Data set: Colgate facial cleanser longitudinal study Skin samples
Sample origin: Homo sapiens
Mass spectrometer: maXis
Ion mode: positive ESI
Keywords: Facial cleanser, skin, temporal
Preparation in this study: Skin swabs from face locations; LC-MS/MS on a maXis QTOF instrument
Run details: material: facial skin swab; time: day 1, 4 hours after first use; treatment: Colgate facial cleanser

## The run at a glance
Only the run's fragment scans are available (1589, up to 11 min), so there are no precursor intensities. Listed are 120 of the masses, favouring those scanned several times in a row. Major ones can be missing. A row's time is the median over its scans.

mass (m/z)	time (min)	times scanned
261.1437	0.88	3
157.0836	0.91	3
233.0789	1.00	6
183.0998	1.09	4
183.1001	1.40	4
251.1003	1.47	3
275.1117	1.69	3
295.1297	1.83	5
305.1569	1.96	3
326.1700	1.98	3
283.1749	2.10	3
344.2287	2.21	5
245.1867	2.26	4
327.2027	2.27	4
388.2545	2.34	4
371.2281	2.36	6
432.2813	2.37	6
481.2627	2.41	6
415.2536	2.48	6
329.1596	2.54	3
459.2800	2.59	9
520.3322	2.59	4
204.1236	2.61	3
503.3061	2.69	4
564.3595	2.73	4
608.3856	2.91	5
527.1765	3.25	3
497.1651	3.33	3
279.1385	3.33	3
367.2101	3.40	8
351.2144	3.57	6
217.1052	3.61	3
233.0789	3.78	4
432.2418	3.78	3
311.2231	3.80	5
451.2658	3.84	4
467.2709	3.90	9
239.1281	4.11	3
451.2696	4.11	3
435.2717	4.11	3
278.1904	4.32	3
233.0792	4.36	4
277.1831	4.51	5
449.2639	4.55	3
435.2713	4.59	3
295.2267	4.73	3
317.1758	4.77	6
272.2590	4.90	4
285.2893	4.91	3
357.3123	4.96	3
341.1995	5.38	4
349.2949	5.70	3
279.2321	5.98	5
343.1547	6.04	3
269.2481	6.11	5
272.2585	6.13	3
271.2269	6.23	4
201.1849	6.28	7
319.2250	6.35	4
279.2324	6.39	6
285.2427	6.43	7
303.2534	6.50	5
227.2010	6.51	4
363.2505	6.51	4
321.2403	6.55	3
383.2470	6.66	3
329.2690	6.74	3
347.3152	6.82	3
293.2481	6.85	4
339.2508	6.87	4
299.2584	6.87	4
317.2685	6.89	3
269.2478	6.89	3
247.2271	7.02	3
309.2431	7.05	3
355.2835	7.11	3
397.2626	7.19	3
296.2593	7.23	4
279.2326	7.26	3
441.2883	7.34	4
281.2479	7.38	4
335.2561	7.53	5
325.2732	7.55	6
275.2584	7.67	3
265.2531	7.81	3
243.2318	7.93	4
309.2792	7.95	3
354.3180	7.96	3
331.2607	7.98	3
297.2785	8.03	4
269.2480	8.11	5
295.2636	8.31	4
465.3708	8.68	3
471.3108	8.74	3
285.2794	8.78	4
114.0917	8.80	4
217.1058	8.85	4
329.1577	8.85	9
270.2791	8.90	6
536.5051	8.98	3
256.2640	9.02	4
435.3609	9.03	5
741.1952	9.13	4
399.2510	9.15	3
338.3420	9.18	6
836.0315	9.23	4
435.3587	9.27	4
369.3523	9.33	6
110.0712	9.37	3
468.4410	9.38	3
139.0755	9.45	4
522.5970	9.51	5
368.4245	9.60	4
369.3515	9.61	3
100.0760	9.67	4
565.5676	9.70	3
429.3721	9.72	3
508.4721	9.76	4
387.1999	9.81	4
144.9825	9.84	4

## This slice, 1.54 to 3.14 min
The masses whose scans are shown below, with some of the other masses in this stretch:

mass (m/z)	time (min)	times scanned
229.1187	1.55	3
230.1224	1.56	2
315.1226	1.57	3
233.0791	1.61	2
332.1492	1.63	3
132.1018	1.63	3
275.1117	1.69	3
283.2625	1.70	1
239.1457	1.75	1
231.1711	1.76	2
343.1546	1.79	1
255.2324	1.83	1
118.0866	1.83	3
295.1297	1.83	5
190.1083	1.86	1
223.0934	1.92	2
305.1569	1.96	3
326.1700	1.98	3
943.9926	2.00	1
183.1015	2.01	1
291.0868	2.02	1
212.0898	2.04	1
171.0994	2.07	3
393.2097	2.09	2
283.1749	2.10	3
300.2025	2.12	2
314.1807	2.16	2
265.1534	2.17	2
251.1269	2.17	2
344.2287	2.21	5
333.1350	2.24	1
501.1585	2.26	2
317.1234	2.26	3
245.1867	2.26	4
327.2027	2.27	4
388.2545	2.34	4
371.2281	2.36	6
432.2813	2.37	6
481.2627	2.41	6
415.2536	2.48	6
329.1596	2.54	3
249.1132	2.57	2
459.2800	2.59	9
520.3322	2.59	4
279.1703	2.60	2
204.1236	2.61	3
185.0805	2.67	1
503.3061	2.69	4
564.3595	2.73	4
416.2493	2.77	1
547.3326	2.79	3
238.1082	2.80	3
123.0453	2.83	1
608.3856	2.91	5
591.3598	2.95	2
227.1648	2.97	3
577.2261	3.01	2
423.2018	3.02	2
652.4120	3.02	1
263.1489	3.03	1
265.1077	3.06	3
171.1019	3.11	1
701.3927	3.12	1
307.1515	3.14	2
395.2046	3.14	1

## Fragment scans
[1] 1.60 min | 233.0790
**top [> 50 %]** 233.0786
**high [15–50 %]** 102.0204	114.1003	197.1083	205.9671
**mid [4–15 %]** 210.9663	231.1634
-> Best ion formula, uncertain: C11H14NaO4+. This scan alone may not settle the call.

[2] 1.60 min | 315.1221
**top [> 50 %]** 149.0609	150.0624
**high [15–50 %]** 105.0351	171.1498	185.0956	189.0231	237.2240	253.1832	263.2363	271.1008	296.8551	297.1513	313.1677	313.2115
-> Best ion formula, uncertain: C18H19O5+. Much of the strong signal is not assigned to this ion.

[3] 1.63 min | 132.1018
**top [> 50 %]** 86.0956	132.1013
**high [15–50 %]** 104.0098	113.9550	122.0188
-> Likely formula C6H13NO2 ([M+H]+, ion C6H14NO2+).

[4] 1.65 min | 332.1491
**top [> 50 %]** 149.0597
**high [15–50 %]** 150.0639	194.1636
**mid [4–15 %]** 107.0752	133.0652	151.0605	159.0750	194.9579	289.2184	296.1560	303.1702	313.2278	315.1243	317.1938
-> Best ion formula, uncertain: C18H22NO5+.
Structure candidates for C18H18O5 [M+NH4]+, most likely first:
Diethylene glycol dibenzoate, O=C(OCCOCCOC(=O)c1ccccc1)c1ccccc1 0.25
something else 0.75
Peak formulas, by exact mass:
315.1243: C18H19O5+ (loss of NH3)
151.0605: C5H11O5+
149.0597: C9H9O2+
133.0652: C9H9O+

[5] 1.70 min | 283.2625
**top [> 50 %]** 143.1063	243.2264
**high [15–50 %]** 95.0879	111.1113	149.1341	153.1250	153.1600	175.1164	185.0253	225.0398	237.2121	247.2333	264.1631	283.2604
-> Likely formula C18H34O2 ([M+H]+, ion C18H35O2+). Much of the strong signal is not assigned to this ion.

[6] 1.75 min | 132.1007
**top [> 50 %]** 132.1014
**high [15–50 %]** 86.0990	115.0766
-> Best ion formula, uncertain: C6H14NO2+. This scan alone may not settle the call.

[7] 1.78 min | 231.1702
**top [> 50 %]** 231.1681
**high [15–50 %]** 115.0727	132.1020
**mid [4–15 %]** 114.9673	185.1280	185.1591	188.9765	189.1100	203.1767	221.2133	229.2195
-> Best ion formula, uncertain: C11H23N2O3+.

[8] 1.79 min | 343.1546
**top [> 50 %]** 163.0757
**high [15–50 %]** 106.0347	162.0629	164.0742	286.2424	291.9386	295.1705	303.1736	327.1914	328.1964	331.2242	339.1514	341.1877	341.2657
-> Best ion formula, uncertain: C20H23O5+. This scan alone may not settle the call. Much of the strong signal is not assigned to this ion.

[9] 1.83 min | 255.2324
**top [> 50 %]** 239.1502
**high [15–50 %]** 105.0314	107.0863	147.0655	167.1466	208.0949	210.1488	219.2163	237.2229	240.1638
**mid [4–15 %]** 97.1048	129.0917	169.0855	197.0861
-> Best ion formula, uncertain: C16H31O2+. Much of the strong signal is not assigned to this ion.

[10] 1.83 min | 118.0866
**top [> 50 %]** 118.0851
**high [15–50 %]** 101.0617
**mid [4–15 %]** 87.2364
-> Best ion formula, uncertain: C5H12NO2+. Possibly formed in the source.

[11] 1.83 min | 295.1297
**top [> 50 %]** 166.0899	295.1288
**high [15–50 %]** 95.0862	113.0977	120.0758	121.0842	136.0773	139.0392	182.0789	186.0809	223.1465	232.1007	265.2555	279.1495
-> Composition C14H19N2O5+; not identified further. This scan alone may not settle the call. Much of the strong signal is not assigned to this ion.

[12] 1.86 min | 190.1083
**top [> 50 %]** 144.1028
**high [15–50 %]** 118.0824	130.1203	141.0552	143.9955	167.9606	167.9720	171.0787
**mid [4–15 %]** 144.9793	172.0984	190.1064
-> Composition C8H16NO4+; not identified further. This scan alone may not settle the call.

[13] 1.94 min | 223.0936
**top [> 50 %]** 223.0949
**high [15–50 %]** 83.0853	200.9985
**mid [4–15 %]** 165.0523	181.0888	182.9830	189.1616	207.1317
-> Best ion formula, uncertain: C10H16NaO4+. This scan alone may not settle the call.

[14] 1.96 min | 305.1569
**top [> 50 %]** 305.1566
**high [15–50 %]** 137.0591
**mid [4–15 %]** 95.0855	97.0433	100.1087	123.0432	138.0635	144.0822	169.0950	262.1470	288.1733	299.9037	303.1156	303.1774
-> Composition C12H26NaO7+; not identified further. Another ion of the same compound would help confirm this.

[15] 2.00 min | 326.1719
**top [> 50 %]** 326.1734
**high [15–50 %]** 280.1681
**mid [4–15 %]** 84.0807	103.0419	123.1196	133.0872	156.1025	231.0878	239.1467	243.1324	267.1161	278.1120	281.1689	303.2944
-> Best ion formula, uncertain: C20H24NO3+. This scan alone may not settle the call.

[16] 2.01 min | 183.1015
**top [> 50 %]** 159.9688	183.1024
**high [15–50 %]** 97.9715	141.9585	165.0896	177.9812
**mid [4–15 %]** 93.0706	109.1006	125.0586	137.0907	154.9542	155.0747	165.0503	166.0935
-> Best ion formula, uncertain: C10H15O3+.

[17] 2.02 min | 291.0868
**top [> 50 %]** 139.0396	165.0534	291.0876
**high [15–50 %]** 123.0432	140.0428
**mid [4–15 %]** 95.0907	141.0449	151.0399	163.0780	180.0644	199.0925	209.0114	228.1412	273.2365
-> Likely formula C15H14O6 ([M+H]+, ion C15H15O6+). Class: Flavonoids.
Structure candidates for C15H14O6 [M+H]+, most likely first:
epicatechin, Oc1cc(O)c2c(c1)OC(c1ccc(O)c(O)c1)C(O)C2 0.25
O=C1C=CC(C2Oc3cc(O)cc(O)c3CC2O)CC1=O 0.07
3`,4,4`,5,7-Pentahydroxyflavan, Oc1cc(O)c2c(c1)OC(c1ccc(O)c(O)c1)CC2O 0.05
something else 0.63
Peak formulas, by exact mass:
291.0876: precursor
165.0534: C9H9O3+
151.0399: C8H7O3+
139.0396: C7H7O3+
123.0432: C7H7O2+

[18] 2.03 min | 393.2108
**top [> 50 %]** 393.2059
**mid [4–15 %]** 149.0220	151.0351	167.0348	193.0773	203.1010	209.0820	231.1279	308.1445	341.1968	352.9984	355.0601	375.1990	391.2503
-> Best ion formula, uncertain: C16H34NaO9+. Another ion of the same compound would help confirm this.

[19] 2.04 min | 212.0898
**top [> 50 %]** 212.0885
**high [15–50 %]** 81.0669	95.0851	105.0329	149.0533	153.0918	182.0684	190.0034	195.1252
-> Best ion formula, uncertain: C8H15NNaO4+. This scan alone may not settle the call.

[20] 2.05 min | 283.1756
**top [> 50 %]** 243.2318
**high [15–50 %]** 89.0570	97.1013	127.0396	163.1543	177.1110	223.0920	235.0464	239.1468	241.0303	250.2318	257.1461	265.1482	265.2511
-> Composition C12H27O7+; not identified further. This scan alone may not settle the call.

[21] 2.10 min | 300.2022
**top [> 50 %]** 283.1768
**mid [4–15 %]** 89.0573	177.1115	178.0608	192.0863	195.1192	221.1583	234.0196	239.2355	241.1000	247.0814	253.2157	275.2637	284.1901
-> Mass differences fit NH3 to 283.1768. Formula: undetermined. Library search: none.

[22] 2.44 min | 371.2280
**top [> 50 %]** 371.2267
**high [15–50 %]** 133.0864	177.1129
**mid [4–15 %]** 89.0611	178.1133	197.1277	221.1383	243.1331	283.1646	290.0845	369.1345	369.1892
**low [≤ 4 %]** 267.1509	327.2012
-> Composition C16H35O9+; not identified further.
Peak formulas, by exact mass:
371.2267: precursor
327.2012: C14H31O8+ (loss of C2H4O)
221.1383: C10H21O5+
177.1129: C8H17O4+
133.0864: C6H13O3+

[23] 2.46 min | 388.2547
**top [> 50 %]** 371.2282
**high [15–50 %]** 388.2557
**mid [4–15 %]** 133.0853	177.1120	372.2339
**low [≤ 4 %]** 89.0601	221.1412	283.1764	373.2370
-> [M+NH4]+ of C16H34O9, probably Octaethylene glycol, OCCOCCOCCOCCOCCOCCOCCOCCO. Class: Organooxygen compounds.
Structure candidates for C16H34O9 [M+NH4]+, most likely first:
Octaethylene glycol, OCCOCCOCCOCCOCCOCCOCCOCCO 0.89
something else 0.11
Peak formulas, by exact mass:
388.2557: precursor
371.2282: C16H35O9+ (loss of NH3)
177.1120: C8H17O4+ (piece *CCOCCOCCOCCO)
133.0853: C6H13O3+ (piece *CCOCCOCCO)

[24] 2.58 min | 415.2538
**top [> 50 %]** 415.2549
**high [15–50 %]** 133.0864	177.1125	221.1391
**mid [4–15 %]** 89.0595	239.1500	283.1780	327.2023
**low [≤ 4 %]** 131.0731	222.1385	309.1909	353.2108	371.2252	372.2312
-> Composition C18H39O10+; not identified further. Class: Organooxygen compounds. Possibly formed in the source.
Peak formulas, by exact mass:
415.2549: precursor
371.2252: C16H35O9+ (loss of C2H4O)
327.2023: C14H31O8+ (loss of C4H8O2)
309.1909: C14H29O7+
239.1500: C10H23O6+
221.1391: C10H21O5+
177.1125: C8H17O4+
133.0864: C6H13O3+
89.0595: C4H9O2+

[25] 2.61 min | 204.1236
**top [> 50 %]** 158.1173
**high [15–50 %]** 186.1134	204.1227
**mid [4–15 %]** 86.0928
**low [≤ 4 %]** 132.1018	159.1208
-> Composition C9H18NO4+; not identified further. Class: Carboxylic acids and derivatives.
Peak formulas, by exact mass:
204.1227: precursor
186.1134: C9H16NO3+ (loss of H2O)
158.1173: C8H16NO2+ (loss of CH2O2)

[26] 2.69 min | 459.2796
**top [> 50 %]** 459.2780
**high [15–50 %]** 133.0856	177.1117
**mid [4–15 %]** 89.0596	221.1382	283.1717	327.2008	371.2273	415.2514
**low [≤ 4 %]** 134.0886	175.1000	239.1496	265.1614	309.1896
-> decaethylene glycol, C20H42O11, [M+H]+, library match (level 2). SMILES C(CO)OCCOCCOCCOCCOCCOCCOCCOCCOCCO. (Organooxygen compounds).
Peak formulas, by exact mass:
459.2780: precursor
415.2514: C18H39O10+ (loss of C2H4O)
371.2273: C16H35O9+ (piece *OCCOCCOCCOCCOCCOCCOCCOCCO)
327.2008: C14H31O8+ (piece *OCCOCCOCCOCCOCCOCCOCCO)
309.1896: C14H29O7+ (piece *CCOCCOCCOCCOCCOCCOCCO)
239.1496: C10H23O6+ (piece *OCCOCCOCCOCCOCCO)
221.1382: C10H21O5+ (piece *CCOCCOCCOCCOCCO)
177.1117: C8H17O4+ (piece *CCOCCOCCOCCO)
133.0856: C6H13O3+ (piece *CCOCCOCCO)
89.0596: C4H9O2+ (piece *CCOCCO)

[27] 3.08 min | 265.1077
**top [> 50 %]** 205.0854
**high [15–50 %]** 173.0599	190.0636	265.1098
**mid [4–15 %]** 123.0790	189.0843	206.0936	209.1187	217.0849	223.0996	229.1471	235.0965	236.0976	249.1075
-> Composition C14H17O5+; not identified further.
Peak formulas, by exact mass:
235.0965: C13H15O4+ (loss of CH2O)
217.0849: C13H13O3+ (loss of CH4O2)
205.0854: C12H13O3+ (loss of C2H4O2)
173.0599: C11H9O2+ (loss of C3H8O3)
123.0790: C8H11O+

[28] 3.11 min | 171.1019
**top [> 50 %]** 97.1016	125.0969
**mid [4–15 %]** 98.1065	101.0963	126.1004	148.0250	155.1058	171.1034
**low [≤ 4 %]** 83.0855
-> Composition C9H15O3+; not identified further.
Peak formulas, by exact mass:
125.0969: C8H13O+ (loss of CH2O2)
101.0963: C6H13O+ (loss of C3H2O2)
97.1016: C7H13+ (loss of C2H2O3)

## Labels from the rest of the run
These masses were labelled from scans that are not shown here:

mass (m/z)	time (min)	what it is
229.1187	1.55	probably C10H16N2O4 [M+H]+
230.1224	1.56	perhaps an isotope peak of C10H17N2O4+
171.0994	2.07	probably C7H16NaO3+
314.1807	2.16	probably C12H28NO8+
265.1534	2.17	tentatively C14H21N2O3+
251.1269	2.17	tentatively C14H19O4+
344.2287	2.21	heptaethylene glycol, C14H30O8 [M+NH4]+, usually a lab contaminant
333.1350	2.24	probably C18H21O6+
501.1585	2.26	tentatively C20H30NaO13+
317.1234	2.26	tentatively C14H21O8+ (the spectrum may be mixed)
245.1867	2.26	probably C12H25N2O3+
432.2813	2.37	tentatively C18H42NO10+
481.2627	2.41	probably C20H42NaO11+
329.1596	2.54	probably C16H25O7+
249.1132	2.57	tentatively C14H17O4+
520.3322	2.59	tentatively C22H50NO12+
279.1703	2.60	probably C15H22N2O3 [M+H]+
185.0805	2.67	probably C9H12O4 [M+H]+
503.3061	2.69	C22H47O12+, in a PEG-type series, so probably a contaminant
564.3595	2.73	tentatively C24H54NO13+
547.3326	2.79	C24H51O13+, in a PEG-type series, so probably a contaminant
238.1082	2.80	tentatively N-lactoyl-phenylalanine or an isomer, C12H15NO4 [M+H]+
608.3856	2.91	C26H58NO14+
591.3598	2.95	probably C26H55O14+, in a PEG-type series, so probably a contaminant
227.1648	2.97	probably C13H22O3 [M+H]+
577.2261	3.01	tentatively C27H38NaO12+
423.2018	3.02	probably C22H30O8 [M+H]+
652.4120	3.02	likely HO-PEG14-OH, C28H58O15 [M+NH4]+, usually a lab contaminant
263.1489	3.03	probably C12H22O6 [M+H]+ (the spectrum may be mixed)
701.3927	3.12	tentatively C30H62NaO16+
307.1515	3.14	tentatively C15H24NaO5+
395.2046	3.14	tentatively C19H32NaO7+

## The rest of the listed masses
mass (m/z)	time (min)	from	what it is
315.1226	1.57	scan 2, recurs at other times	tentatively C18H19O5+ (the spectrum may be mixed) (perhaps background, or a peak's tail)
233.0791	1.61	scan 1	tentatively C11H14NaO4+
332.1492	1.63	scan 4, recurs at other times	tentatively C18H22NO5+ (perhaps background, or a peak's tail)
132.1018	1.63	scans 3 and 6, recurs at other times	probably C6H13NO2 [M+H]+ (perhaps background, or a peak's tail)
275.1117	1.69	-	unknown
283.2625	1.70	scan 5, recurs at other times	probably C18H34O2 [M+H]+ (the spectrum may be mixed) (perhaps background, or a peak's tail)
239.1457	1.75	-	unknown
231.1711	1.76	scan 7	tentatively C11H23N2O3+
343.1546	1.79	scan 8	tentatively C20H23O5+ (the spectrum may be mixed)
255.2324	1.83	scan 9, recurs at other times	tentatively C16H31O2+ (the spectrum may be mixed) (perhaps background, or a peak's tail)
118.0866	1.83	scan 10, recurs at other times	tentatively C5H12NO2+ (perhaps background, or a peak's tail)
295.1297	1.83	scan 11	probably C14H19N2O5+ (the spectrum may be mixed)
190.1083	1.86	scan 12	probably C8H16NO4+
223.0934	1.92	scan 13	tentatively C10H16NaO4+
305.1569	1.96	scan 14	probably C12H26NaO7+
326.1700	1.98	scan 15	tentatively C20H24NO3+
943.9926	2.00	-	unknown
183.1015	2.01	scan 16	tentatively C10H15O3+
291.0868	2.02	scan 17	probably C15H14O6 [M+H]+
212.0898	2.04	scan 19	tentatively C8H15NNaO4+
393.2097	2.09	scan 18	tentatively C16H34NaO9+
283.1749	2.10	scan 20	probably C12H27O7+, in a PEG-type series, so probably a contaminant
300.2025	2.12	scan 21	unknown
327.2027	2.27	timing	probably [M+H]+ of the molecule that gives 344.2287 (heptaethylene glycol), usually a lab contaminant
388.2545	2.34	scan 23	likely Octaethylene glycol, C16H34O9 [M+NH4]+, usually a lab contaminant
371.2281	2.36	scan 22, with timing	probably [M+H]+ of the molecule that gives 388.2545 (likely Octaethylene glycol), usually a lab contaminant
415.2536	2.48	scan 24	C18H39O10+, in a PEG-type series, so probably a contaminant
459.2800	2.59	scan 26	putatively decaethylene glycol, C20H42O11 [M+H]+, usually a lab contaminant
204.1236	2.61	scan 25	C9H18NO4+
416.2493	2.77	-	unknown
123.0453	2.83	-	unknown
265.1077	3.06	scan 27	C14H17O5+
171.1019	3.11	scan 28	C9H15O3+

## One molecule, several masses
- At 2.21 min, 2 masses probably come from one molecule, heptaethylene glycol (C14H30O8), usually a lab contaminant: 344.2287 [M+NH4]+ and 327.2027 [M+H]+.
- At 2.34 min, 2 masses probably come from one molecule, likely Octaethylene glycol (C16H34O9), usually a lab contaminant: 388.2545 [M+NH4]+ and 371.2281 [M+H]+.